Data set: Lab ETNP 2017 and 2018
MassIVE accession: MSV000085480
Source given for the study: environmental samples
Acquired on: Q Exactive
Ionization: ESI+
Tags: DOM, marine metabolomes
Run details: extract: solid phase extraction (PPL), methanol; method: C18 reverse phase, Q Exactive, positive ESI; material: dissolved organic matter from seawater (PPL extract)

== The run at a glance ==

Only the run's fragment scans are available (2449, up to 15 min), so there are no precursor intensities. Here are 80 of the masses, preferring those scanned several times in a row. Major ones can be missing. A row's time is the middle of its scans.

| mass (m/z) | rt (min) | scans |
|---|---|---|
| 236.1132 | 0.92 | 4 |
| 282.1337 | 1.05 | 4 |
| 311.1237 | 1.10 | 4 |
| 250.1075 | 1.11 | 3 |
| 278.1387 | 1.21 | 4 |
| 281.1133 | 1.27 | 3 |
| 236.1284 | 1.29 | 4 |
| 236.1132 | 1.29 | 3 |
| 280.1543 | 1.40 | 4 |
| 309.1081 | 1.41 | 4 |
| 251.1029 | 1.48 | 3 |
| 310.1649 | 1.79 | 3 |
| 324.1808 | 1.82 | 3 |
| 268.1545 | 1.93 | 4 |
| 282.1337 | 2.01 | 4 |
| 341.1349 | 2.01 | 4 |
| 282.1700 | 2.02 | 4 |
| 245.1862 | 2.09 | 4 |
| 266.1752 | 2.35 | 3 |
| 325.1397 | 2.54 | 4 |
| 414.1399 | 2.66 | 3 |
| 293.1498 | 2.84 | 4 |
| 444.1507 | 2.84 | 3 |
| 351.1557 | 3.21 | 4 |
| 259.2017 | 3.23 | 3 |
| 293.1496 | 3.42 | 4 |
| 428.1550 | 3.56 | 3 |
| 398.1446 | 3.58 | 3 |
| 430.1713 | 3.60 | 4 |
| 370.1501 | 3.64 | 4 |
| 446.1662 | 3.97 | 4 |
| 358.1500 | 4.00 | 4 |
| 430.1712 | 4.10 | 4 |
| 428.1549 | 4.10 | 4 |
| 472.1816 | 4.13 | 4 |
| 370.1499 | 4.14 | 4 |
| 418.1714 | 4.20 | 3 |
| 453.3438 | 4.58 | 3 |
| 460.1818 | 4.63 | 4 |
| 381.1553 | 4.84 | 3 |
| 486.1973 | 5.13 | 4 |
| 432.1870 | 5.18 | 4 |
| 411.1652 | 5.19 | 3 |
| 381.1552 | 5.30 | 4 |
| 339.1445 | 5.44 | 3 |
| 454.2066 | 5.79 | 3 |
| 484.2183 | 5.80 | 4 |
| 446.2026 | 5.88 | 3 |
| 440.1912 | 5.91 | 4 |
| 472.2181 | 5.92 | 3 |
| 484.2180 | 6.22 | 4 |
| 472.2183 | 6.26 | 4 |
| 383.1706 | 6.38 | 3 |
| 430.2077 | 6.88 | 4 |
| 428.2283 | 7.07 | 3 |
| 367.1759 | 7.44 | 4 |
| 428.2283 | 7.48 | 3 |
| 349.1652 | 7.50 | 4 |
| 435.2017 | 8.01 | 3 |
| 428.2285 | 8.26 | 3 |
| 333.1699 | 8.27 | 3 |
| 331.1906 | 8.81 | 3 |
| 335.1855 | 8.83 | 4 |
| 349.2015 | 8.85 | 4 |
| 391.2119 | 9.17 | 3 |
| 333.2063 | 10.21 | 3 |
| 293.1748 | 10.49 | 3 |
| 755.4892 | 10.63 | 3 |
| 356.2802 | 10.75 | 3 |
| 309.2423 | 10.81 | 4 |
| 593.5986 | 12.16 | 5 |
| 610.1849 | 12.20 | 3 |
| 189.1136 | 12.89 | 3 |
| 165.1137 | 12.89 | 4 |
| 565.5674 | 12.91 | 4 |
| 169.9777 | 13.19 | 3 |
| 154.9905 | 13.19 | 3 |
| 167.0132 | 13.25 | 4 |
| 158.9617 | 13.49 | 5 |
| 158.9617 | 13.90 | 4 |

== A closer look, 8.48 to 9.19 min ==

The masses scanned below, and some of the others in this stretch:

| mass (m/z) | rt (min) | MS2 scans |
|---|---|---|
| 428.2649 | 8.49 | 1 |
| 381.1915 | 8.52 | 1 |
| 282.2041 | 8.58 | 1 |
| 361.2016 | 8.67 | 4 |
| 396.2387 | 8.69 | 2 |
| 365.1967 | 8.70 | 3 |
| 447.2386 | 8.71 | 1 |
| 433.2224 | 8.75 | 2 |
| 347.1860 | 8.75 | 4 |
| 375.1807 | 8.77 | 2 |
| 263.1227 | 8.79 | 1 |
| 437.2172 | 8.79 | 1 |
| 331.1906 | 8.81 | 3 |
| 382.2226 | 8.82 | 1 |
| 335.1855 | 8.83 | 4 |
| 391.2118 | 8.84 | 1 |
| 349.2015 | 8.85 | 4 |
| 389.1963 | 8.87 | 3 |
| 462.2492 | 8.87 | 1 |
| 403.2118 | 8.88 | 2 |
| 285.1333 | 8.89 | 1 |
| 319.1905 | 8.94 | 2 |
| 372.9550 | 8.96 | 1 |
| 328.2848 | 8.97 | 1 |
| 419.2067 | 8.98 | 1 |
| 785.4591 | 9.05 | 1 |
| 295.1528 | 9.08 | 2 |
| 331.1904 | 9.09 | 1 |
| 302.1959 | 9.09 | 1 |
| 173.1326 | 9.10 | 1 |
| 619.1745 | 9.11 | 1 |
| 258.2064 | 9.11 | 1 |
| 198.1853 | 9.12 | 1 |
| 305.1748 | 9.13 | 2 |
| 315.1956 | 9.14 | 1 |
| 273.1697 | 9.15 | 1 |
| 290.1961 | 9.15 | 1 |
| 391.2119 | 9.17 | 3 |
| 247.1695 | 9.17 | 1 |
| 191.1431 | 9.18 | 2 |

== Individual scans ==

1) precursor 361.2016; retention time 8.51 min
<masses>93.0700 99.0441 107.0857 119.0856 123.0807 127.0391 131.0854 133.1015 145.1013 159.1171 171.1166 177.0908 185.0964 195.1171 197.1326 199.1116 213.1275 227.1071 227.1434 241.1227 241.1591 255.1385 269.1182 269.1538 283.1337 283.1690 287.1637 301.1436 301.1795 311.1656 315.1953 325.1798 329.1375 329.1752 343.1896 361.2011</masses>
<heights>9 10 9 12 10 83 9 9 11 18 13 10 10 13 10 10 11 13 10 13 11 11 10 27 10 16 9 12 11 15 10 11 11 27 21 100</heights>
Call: Ion formula C21H29O5+; adduct and structure open.
Fragment ions:
93.0700 = C7H9+
99.0441 = C5H7O2+
107.0857 = C8H11+
119.0856 = C9H11+
123.0807 = C8H11O+
127.0391 = C6H7O3+
131.0854 = C10H11+
133.1015 = C10H13+
145.1013 = C11H13+
159.1171 = C12H15+
171.1166 = C13H15+
177.0908 = C11H13O2+
185.0964 = C13H13O+
195.1171 = C15H15+
197.1326 = C15H17+
199.1116 = C14H15O+
213.1275 = C15H17O+
227.1071 = C15H15O2+
227.1434 = C16H19O+
241.1227 = C16H17O2+
241.1591 = C17H21O+
255.1385 = C17H19O2+
269.1538 = C18H21O2+ (loss of C3H8O3)
283.1337 = C18H19O3+
283.1690 = C19H23O2+ (loss of C2H6O3)
287.1637 = C18H23O3+ (loss of C3H6O2)
301.1436 = C18H21O4+ (loss of C3H8O)
301.1795 = C19H25O3+ (loss of C2H4O2)
311.1656 = C20H23O3+
315.1953 = C20H27O3+ (loss of CH2O2)
325.1798 = C21H25O3+ (loss of 2 H2O)
329.1752 = C20H25O4+ (loss of CH4O)
343.1896 = C21H27O4+ (loss of H2O)
361.2011 = precursor

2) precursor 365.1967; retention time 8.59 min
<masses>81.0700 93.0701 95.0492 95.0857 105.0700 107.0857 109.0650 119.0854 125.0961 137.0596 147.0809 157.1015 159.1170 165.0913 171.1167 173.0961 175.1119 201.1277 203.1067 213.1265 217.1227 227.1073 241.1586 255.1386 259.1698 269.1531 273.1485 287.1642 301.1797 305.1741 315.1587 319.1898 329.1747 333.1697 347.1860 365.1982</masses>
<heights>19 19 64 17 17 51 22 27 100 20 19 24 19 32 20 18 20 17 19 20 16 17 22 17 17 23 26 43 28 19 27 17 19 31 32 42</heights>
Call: Ion formula C20H29O6+; adduct and structure open.
Fragment ions:
81.0700 = C6H9+
93.0701 = C7H9+
95.0492 = C6H7O+
95.0857 = C7H11+
105.0700 = C8H9+
107.0857 = C8H11+
109.0650 = C7H9O+
119.0854 = C9H11+
125.0961 = C8H13O+
137.0596 = C8H9O2+
147.0809 = C10H11O+
157.1015 = C12H13+
159.1170 = C12H15+
165.0913 = C10H13O2+
171.1167 = C13H15+
173.0961 = C12H13O+
175.1119 = C12H15O+
201.1277 = C14H17O+
203.1067 = C13H15O2+
217.1227 = C14H17O2+
241.1586 = C17H21O+
255.1386 = C17H19O2+
259.1698 = C17H23O2+
269.1531 = C18H21O2+
273.1485 = C17H21O3+ (loss of C3H8O3)
287.1642 = C18H23O3+ (loss of C2H6O3)
301.1797 = C19H25O3+ (loss of CH2O2 + H2O)
305.1741 = C18H25O4+ (loss of C2H4O2)
315.1587 = C19H23O4+
319.1898 = C19H27O4+ (loss of CH2O2)
329.1747 = C20H25O4+ (loss of 2 H2O)
333.1697 = C19H25O5+ (loss of CH4O)
347.1860 = C20H27O5+ (loss of H2O)
365.1982 = precursor

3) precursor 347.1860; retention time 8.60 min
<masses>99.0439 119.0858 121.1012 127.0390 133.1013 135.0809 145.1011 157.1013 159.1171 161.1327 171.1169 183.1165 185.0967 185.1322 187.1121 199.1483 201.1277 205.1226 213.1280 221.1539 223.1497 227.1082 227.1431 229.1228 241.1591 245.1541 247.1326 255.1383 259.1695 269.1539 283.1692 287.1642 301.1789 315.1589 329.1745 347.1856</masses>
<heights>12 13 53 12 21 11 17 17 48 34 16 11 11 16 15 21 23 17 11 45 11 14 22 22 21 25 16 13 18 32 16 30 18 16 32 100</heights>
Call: Ion formula C20H27O5+; adduct and structure open.
Fragment ions:
99.0439 = C5H7O2+
119.0858 = C9H11+
121.1012 = C9H13+
127.0390 = C6H7O3+
133.1013 = C10H13+
135.0809 = C9H11O+
145.1011 = C11H13+
157.1013 = C12H13+
159.1171 = C12H15+
161.1327 = C12H17+
171.1169 = C13H15+
183.1165 = C14H15+
185.0967 = C13H13O+
185.1322 = C14H17+
187.1121 = C13H15O+
199.1483 = C15H19+
201.1277 = C14H17O+
205.1226 = C13H17O2+
213.1280 = C15H17O+
221.1539 = C14H21O2+
227.1431 = C16H19O+
229.1228 = C15H17O2+
241.1591 = C17H21O+
245.1541 = C16H21O2+
247.1326 = C15H19O3+
255.1383 = C17H19O2+ (loss of C3H8O3)
259.1695 = C17H23O2+ (loss of C3H4O3)
269.1539 = C18H21O2+ (loss of C2H6O3)
283.1692 = C19H23O2+ (loss of CH2O2 + H2O)
287.1642 = C18H23O3+ (loss of C2H4O2)
301.1789 = C19H25O3+ (loss of CH2O2)
315.1589 = C19H23O4+ (loss of CH4O)
329.1745 = C20H25O4+ (loss of H2O)
347.1856 = precursor

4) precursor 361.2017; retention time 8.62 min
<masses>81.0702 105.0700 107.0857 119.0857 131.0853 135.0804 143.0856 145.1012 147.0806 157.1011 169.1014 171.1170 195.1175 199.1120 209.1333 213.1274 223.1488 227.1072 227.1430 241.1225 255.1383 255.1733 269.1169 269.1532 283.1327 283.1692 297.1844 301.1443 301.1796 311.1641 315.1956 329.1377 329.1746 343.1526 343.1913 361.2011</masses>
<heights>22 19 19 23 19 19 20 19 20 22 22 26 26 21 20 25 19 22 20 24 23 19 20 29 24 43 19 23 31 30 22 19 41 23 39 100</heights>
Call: Ion formula C21H29O5+; adduct and structure open.
Fragment ions:
81.0702 = C6H9+
105.0700 = C8H9+
107.0857 = C8H11+
119.0857 = C9H11+
131.0853 = C10H11+
135.0804 = C9H11O+
143.0856 = C11H11+
145.1012 = C11H13+
147.0806 = C10H11O+
157.1011 = C12H13+
169.1014 = C13H13+
171.1170 = C13H15+
195.1175 = C15H15+
199.1120 = C14H15O+
209.1333 = C16H17+
213.1274 = C15H17O+
223.1488 = C17H19+
227.1072 = C15H15O2+
227.1430 = C16H19O+
241.1225 = C16H17O2+
255.1383 = C17H19O2+
269.1532 = C18H21O2+ (loss of C3H8O3)
283.1327 = C18H19O3+
283.1692 = C19H23O2+ (loss of C2H6O3)
297.1844 = C20H25O2+ (loss of CH2O2 + H2O)
301.1443 = C18H21O4+ (loss of C3H8O)
301.1796 = C19H25O3+ (loss of C2H4O2)
311.1641 = C20H23O3+
315.1956 = C20H27O3+ (loss of CH2O2)
329.1746 = C20H25O4+ (loss of CH4O)
343.1913 = C21H27O4+ (loss of H2O)
361.2011 = precursor

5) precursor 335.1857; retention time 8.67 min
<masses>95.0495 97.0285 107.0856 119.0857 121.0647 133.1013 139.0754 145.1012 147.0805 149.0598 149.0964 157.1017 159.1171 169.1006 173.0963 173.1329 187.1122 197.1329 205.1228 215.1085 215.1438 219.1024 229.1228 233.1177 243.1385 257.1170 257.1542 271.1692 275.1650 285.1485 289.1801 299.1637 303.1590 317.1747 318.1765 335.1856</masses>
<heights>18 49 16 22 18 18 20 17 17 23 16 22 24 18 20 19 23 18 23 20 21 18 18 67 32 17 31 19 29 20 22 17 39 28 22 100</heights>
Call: Ion formula C19H27O5+; adduct and structure open.
Fragment ions:
95.0495 = C6H7O+
97.0285 = C5H5O2+
107.0856 = C8H11+
119.0857 = C9H11+
121.0647 = C8H9O+
133.1013 = C10H13+
139.0754 = C8H11O2+
145.1012 = C11H13+
147.0805 = C10H11O+
149.0598 = C9H9O2+
149.0964 = C10H13O+
157.1017 = C12H13+
159.1171 = C12H15+
169.1006 = C13H13+
173.0963 = C12H13O+
173.1329 = C13H17+
187.1122 = C13H15O+
197.1329 = C15H17+
205.1228 = C13H17O2+
215.1438 = C15H19O+
219.1024 = C13H15O3+
229.1228 = C15H17O2+
233.1177 = C14H17O3+
243.1385 = C16H19O2+ (loss of C3H8O3)
257.1170 = C16H17O3+
257.1542 = C17H21O2+ (loss of C2H6O3)
271.1692 = C18H23O2+ (loss of CH2O2 + H2O)
275.1650 = C17H23O3+ (loss of C2H4O2)
285.1485 = C18H21O3+
289.1801 = C18H25O3+ (loss of CH2O2)
299.1637 = C19H23O3+ (loss of 2 H2O)
303.1590 = C18H23O4+ (loss of CH4O)
317.1747 = C19H25O4+ (loss of H2O)
335.1856 = precursor

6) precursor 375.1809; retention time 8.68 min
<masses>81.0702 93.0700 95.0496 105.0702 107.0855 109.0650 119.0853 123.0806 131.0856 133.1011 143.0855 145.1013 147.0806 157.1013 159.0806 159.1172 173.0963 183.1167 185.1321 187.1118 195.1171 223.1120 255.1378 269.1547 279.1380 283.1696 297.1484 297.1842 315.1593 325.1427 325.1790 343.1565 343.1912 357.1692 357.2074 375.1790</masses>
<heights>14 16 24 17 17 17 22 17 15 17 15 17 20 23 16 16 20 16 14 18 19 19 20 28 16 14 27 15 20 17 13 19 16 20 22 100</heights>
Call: Ion formula C21H27O6+; adduct and structure open.
Fragment ions:
81.0702 = C6H9+
93.0700 = C7H9+
95.0496 = C6H7O+
105.0702 = C8H9+
107.0855 = C8H11+
109.0650 = C7H9O+
119.0853 = C9H11+
123.0806 = C8H11O+
131.0856 = C10H11+
133.1011 = C10H13+
143.0855 = C11H11+
145.1013 = C11H13+
147.0806 = C10H11O+
157.1013 = C12H13+
159.0806 = C11H11O+
159.1172 = C12H15+
173.0963 = C12H13O+
183.1167 = C14H15+
185.1321 = C14H17+
187.1118 = C13H15O+
195.1171 = C15H15+
223.1120 = C16H15O+
255.1378 = C17H19O2+
269.1547 = C18H21O2+
279.1380 = C19H19O2+
283.1696 = C19H23O2+ (loss of C2H4O4)
297.1484 = C19H21O3+ (loss of C2H6O3)
297.1842 = C20H25O2+ (loss of CH2O4)
315.1593 = C19H23O4+ (loss of C2H4O2)
325.1427 = C20H21O4+
357.1692 = C21H25O5+ (loss of H2O)
375.1790 = precursor
Structure candidates for C21H26O6 [M+H]+, most likely first:
COC(=O)C1C2CCC3C45CC(c6ccoc6)OC4OC(O2)C13CCC5C: 0.04
COC(=O)C1CC(=O)CC2C1(C)CCC(C)C21CC(c2ccoc2)OC1=O: 0.04
C=C1CCC2(OC)OC(=O)C(C)=C2C2C1C13OC1(CC(C)C3O)C1OC21C: 0.03
none of these: 0.89

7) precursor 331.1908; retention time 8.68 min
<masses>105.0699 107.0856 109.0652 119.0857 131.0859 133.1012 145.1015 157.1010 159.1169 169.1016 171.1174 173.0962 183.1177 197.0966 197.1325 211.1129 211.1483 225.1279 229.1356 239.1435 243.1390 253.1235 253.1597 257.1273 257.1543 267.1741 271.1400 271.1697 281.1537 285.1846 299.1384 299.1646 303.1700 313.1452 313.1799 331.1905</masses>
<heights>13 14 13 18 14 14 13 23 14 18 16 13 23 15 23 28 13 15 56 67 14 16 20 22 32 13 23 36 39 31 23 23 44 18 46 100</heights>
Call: Ion formula C20H27O4+; adduct and structure open.
Fragment ions:
105.0699 = C8H9+
107.0856 = C8H11+
109.0652 = C7H9O+
119.0857 = C9H11+
131.0859 = C10H11+
133.1012 = C10H13+
145.1015 = C11H13+
157.1010 = C12H13+
159.1169 = C12H15+
169.1016 = C13H13+
171.1174 = C13H15+
173.0962 = C12H13O+
183.1177 = C14H15+
197.0966 = C14H13O+
197.1325 = C15H17+
211.1129 = C15H15O+
211.1483 = C16H19+
225.1279 = C16H17O+
239.1435 = C17H19O+ (loss of C3H8O3)
243.1390 = C16H19O2+ (loss of C4H8O2)
253.1235 = C17H17O2+
253.1597 = C18H21O+ (loss of C2H6O3)
257.1543 = C17H21O2+ (loss of C3H6O2)
267.1741 = C19H23O+ (loss of CH2O2 + H2O)
271.1697 = C18H23O2+ (loss of C2H4O2)
281.1537 = C19H21O2+
285.1846 = C19H25O2+ (loss of CH2O2)
299.1646 = C19H23O3+ (loss of CH4O)
313.1799 = C20H25O3+ (loss of H2O)
331.1905 = precursor

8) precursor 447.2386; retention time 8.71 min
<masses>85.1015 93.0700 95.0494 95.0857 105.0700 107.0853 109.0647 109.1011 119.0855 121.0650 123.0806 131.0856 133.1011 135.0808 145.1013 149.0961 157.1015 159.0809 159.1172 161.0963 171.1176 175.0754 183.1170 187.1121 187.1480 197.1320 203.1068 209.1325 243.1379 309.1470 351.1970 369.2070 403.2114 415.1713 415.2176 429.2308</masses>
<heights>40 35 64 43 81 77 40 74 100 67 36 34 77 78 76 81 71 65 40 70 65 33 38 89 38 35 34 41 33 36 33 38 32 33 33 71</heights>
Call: Ion formula C25H35O7+; adduct and structure open.
Fragment ions:
85.1015 = C6H13+
93.0700 = C7H9+
95.0494 = C6H7O+
95.0857 = C7H11+
105.0700 = C8H9+
107.0853 = C8H11+
109.0647 = C7H9O+
109.1011 = C8H13+
119.0855 = C9H11+
121.0650 = C8H9O+
123.0806 = C8H11O+
131.0856 = C10H11+
133.1011 = C10H13+
135.0808 = C9H11O+
145.1013 = C11H13+
149.0961 = C10H13O+
157.1015 = C12H13+
159.0809 = C11H11O+
159.1172 = C12H15+
161.0963 = C11H13O+
171.1176 = C13H15+
175.0754 = C11H11O2+
183.1170 = C14H15+
187.1121 = C13H15O+
187.1480 = C14H19+
197.1320 = C15H17+
203.1068 = C13H15O2+
209.1325 = C16H17+
243.1379 = C16H19O2+
351.1970 = C23H27O3+
369.2070 = C23H29O4+ (loss of C2H6O3)
403.2114 = C23H31O6+ (loss of C2H4O)

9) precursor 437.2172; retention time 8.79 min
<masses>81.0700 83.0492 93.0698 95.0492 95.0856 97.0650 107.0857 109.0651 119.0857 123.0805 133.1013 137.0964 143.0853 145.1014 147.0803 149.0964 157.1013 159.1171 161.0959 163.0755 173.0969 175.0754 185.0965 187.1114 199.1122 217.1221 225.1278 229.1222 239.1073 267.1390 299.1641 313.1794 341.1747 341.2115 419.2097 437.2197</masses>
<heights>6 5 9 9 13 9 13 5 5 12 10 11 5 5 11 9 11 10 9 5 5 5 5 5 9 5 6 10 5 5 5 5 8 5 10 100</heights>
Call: C23H33O8+; most likely C23H32O8 as [M+H]+. No structure assigned.
Fragment ions:
81.0700 = C6H9+
83.0492 = C5H7O+
93.0698 = C7H9+
95.0492 = C6H7O+
95.0856 = C7H11+
97.0650 = C6H9O+
107.0857 = C8H11+
109.0651 = C7H9O+
119.0857 = C9H11+
123.0805 = C8H11O+
133.1013 = C10H13+
137.0964 = C9H13O+
143.0853 = C11H11+
145.1014 = C11H13+
147.0803 = C10H11O+
149.0964 = C10H13O+
157.1013 = C12H13+
159.1171 = C12H15+
161.0959 = C11H13O+
163.0755 = C10H11O2+
173.0969 = C12H13O+
175.0754 = C11H11O2+
185.0965 = C13H13O+
187.1114 = C13H15O+
199.1122 = C14H15O+
217.1221 = C14H17O2+
225.1278 = C16H17O+
229.1222 = C15H17O2+
239.1073 = C16H15O2+
299.1641 = C19H23O3+
313.1794 = C20H25O3+
341.1747 = C21H25O4+
341.2115 = C22H29O3+ (loss of CH4O5)
437.2197 = precursor

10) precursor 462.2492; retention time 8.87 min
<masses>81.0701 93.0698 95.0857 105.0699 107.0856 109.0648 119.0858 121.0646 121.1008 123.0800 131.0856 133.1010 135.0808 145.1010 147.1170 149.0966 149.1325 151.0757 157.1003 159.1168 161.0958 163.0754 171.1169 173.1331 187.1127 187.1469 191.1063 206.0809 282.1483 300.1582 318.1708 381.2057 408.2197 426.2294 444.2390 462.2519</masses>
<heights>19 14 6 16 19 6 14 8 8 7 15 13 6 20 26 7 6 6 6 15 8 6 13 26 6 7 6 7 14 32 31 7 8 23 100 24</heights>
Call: Ion formula C25H36NO7+; adduct and structure open.
Fragment ions:
81.0701 = C6H9+
93.0698 = C7H9+
95.0857 = C7H11+
105.0699 = C8H9+
107.0856 = C8H11+
109.0648 = C7H9O+
119.0858 = C9H11+
121.0646 = C8H9O+
121.1008 = C9H13+
123.0800 = C8H11O+
131.0856 = C10H11+
133.1010 = C10H13+
135.0808 = C9H11O+
145.1010 = C11H13+
147.1170 = C11H15+
149.0966 = C10H13O+
149.1325 = C11H17+
151.0757 = C9H11O2+
157.1003 = C12H13+
159.1168 = C12H15+
161.0958 = C11H13O+
163.0754 = C10H11O2+
171.1169 = C13H15+
173.1331 = C13H17+
187.1127 = C13H15O+
191.1063 = C12H15O2+
206.0809 = C11H12NO3+
282.1483 = C18H20NO2+
300.1582 = C15H24O6+•
318.1708 = C18H24NO4+
381.2057 = C24H29O4+
426.2294 = C25H32NO5+ (loss of 2 H2O)
444.2390 = C25H34NO6+ (loss of H2O)
462.2519 = precursor

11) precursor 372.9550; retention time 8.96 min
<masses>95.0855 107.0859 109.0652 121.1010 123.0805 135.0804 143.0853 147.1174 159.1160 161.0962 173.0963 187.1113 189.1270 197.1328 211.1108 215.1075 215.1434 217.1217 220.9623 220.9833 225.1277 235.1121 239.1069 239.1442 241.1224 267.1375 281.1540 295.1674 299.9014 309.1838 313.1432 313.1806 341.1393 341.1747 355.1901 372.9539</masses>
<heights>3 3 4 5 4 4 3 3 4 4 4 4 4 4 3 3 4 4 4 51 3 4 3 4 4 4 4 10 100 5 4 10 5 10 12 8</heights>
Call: C13H15Br2N2O+; most likely C13H14Br2N2O as [M+H]+. No structure assigned. Likely class: Indoles and derivatives.
Fragment ions:
121.1010 = C9H13+
159.1160 = C12H15+
173.0963 = C12H13O+
220.9833 = C10H8BrN+•
299.9014 = C10H8Br2N+ (loss of C3H7NO)
372.9539 = precursor

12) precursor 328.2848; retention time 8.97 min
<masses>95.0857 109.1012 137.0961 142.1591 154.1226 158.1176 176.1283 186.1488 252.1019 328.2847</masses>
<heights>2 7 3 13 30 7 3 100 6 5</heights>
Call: Ion formula probably C19H38NO3+.
Fragment ions:
109.1012 = C8H13+
142.1591 = C9H20N+
154.1226 = C9H16NO+
158.1176 = C8H16NO2+
186.1488 = C10H20NO2+
328.2847 = precursor

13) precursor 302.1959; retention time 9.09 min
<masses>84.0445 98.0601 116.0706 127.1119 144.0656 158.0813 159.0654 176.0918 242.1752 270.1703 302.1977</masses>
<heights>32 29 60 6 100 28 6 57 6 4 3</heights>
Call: [M+H]+ of C15H27NO5: Glu-C10:0, CCCCCCCCCC(=O)NC(CCC(=O)O)C(=O)O, or an isomer much like it. Likely class: Carboxylic acids and derivatives.
Fragment ions:
84.0445 = C4H6NO+
98.0601 = C5H8NO+
116.0706 = C5H10NO2+
127.1119 = C8H15O+
144.0656 = C6H10NO3+
158.0813 = C7H12NO3+
159.0654 = C7H11O4+
176.0918 = C7H14NO4+
242.1752 = C13H24NO3+ (loss of C2H4O2)
270.1703 = C14H24NO4+ (loss of CH4O)
302.1977 = precursor

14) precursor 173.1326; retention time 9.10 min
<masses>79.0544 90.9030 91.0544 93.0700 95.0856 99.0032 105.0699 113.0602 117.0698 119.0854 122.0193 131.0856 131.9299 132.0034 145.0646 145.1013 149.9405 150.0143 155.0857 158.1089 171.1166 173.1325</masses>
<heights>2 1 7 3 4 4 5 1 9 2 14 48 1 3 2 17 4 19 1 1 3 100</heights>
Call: Ion formula C13H17+; adduct and structure open.
Fragment ions:
91.0544 = C7H7+ (loss of C6H10)
93.0700 = C7H9+ (loss of C6H8)
95.0856 = C7H11+ (loss of C6H6)
105.0699 = C8H9+ (loss of C5H8)
117.0698 = C9H9+ (loss of C4H8)
119.0854 = C9H11+ (loss of C4H6)
131.0856 = C10H11+ (loss of C3H6)
145.1013 = C11H13+ (loss of C2H4)
173.1325 = precursor
Structure candidates for C13H18O [M+H-H2O]+, most likely first:
1,4,4-trimethyl-2,3-dihydronaphthalen-1-ol, CC1(C)CCC(C)(O)c2ccccc21: 0.04
2-(5,6,7,8-tetrahydronaphthalen-2-yl)propan-2-ol, CC(C)(O)c1ccc2c(c1)CCCC2: 0.04
2-(5,6,7,8-tetrahydronaphthalen-1-yl)propan-2-ol, CC(C)(O)c1cccc2c1CCCC2: 0.03
none of these: 0.89

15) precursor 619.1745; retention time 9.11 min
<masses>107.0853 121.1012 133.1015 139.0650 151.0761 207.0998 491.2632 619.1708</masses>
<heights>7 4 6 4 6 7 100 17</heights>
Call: Low-mass fragments fit 151.0761 C9H11O2+, 133.1015 C10H13+, 107.0853 C8H11+.

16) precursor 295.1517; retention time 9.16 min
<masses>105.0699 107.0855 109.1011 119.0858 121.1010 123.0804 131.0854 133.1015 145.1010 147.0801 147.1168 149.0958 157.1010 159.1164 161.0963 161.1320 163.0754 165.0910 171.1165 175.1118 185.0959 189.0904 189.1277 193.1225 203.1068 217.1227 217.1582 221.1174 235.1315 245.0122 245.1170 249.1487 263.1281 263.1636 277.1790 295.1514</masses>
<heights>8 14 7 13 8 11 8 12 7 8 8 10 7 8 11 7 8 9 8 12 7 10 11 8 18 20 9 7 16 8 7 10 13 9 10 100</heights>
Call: C14H24NaO5+; most likely C14H24O5 as [M+Na]+. No structure assigned. This ion alone may not settle the call.
Fragment ions:
105.0699 = C8H9+
107.0855 = C8H11+
109.1011 = C8H13+
119.0858 = C9H11+
121.1010 = C9H13+
123.0804 = C8H11O+
131.0854 = C10H11+
133.1015 = C10H13+
145.1010 = C11H13+
147.0801 = C10H11O+
147.1168 = C11H15+
149.0958 = C10H13O+
157.1010 = C12H13+
159.1164 = C12H15+
161.0963 = C11H13O+
161.1320 = C12H17+
165.0910 = C10H13O2+
171.1165 = C13H15+
175.1118 = C12H15O+
185.0959 = C13H13O+
189.0904 = C12H13O2+
189.1277 = C13H17O+
193.1225 = C12H17O2+
203.1068 = C13H15O2+
217.1227 = C14H17O2+
221.1174 = C13H17O3+
235.1315 = C12H20NaO3+ (loss of C2H4O2)
295.1514 = precursor

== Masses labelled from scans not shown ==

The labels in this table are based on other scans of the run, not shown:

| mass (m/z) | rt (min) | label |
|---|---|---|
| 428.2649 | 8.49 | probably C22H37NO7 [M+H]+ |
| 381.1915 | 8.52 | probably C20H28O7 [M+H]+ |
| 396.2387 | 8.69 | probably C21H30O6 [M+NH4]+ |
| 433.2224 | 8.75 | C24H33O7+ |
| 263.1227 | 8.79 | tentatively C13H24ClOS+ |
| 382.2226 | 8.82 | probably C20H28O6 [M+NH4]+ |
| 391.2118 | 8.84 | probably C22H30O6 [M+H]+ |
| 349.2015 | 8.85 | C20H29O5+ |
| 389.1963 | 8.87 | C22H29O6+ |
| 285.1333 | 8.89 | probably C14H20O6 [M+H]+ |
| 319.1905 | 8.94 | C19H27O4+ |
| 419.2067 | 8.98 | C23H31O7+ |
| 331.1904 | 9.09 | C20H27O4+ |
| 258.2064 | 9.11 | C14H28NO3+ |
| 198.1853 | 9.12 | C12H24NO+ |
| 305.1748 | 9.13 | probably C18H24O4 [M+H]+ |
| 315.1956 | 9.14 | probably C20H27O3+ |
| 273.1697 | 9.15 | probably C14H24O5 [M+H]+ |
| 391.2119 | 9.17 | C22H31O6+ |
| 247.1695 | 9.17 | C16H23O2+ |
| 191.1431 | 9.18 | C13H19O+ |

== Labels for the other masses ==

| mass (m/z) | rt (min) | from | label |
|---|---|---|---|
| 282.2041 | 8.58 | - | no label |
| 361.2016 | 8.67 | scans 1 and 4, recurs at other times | C21H29O5+ (perhaps background, or a peak's tail) |
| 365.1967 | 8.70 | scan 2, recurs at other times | C20H29O6+ (perhaps background, or a peak's tail) |
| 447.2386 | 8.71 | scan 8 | C25H35O7+ |
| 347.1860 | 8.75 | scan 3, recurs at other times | C20H27O5+ (perhaps background, or a peak's tail) |
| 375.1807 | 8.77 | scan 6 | C21H27O6+ |
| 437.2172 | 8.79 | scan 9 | probably C23H32O8 [M+H]+ |
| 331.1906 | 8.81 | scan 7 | C20H27O4+ |
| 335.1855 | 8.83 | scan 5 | C19H27O5+ |
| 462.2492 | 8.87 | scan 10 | C25H36NO7+ |
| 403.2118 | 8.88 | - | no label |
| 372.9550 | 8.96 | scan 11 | probably C13H14Br2N2O [M+H]+ |
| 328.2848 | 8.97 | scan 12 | tentatively C19H38NO3+ |
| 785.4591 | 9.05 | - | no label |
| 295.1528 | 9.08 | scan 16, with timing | probably [M+Na]+ of the molecule that gives 273.1697 (C14H24O5) |
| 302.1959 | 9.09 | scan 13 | Glu-C10:0 or an isomer, C15H27NO5 [M+H]+ |
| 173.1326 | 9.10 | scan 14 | C13H17+ |
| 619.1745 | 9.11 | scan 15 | no label |
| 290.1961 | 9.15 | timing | probably [M+NH4]+ of the molecule that gives 273.1697 (C14H24O5) |

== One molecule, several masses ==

- At 9.15 min, 3 masses probably come from one molecule, C14H24O5: 273.1697 [M+H]+, 295.1528 [M+Na]+ and 290.1961 [M+NH4]+.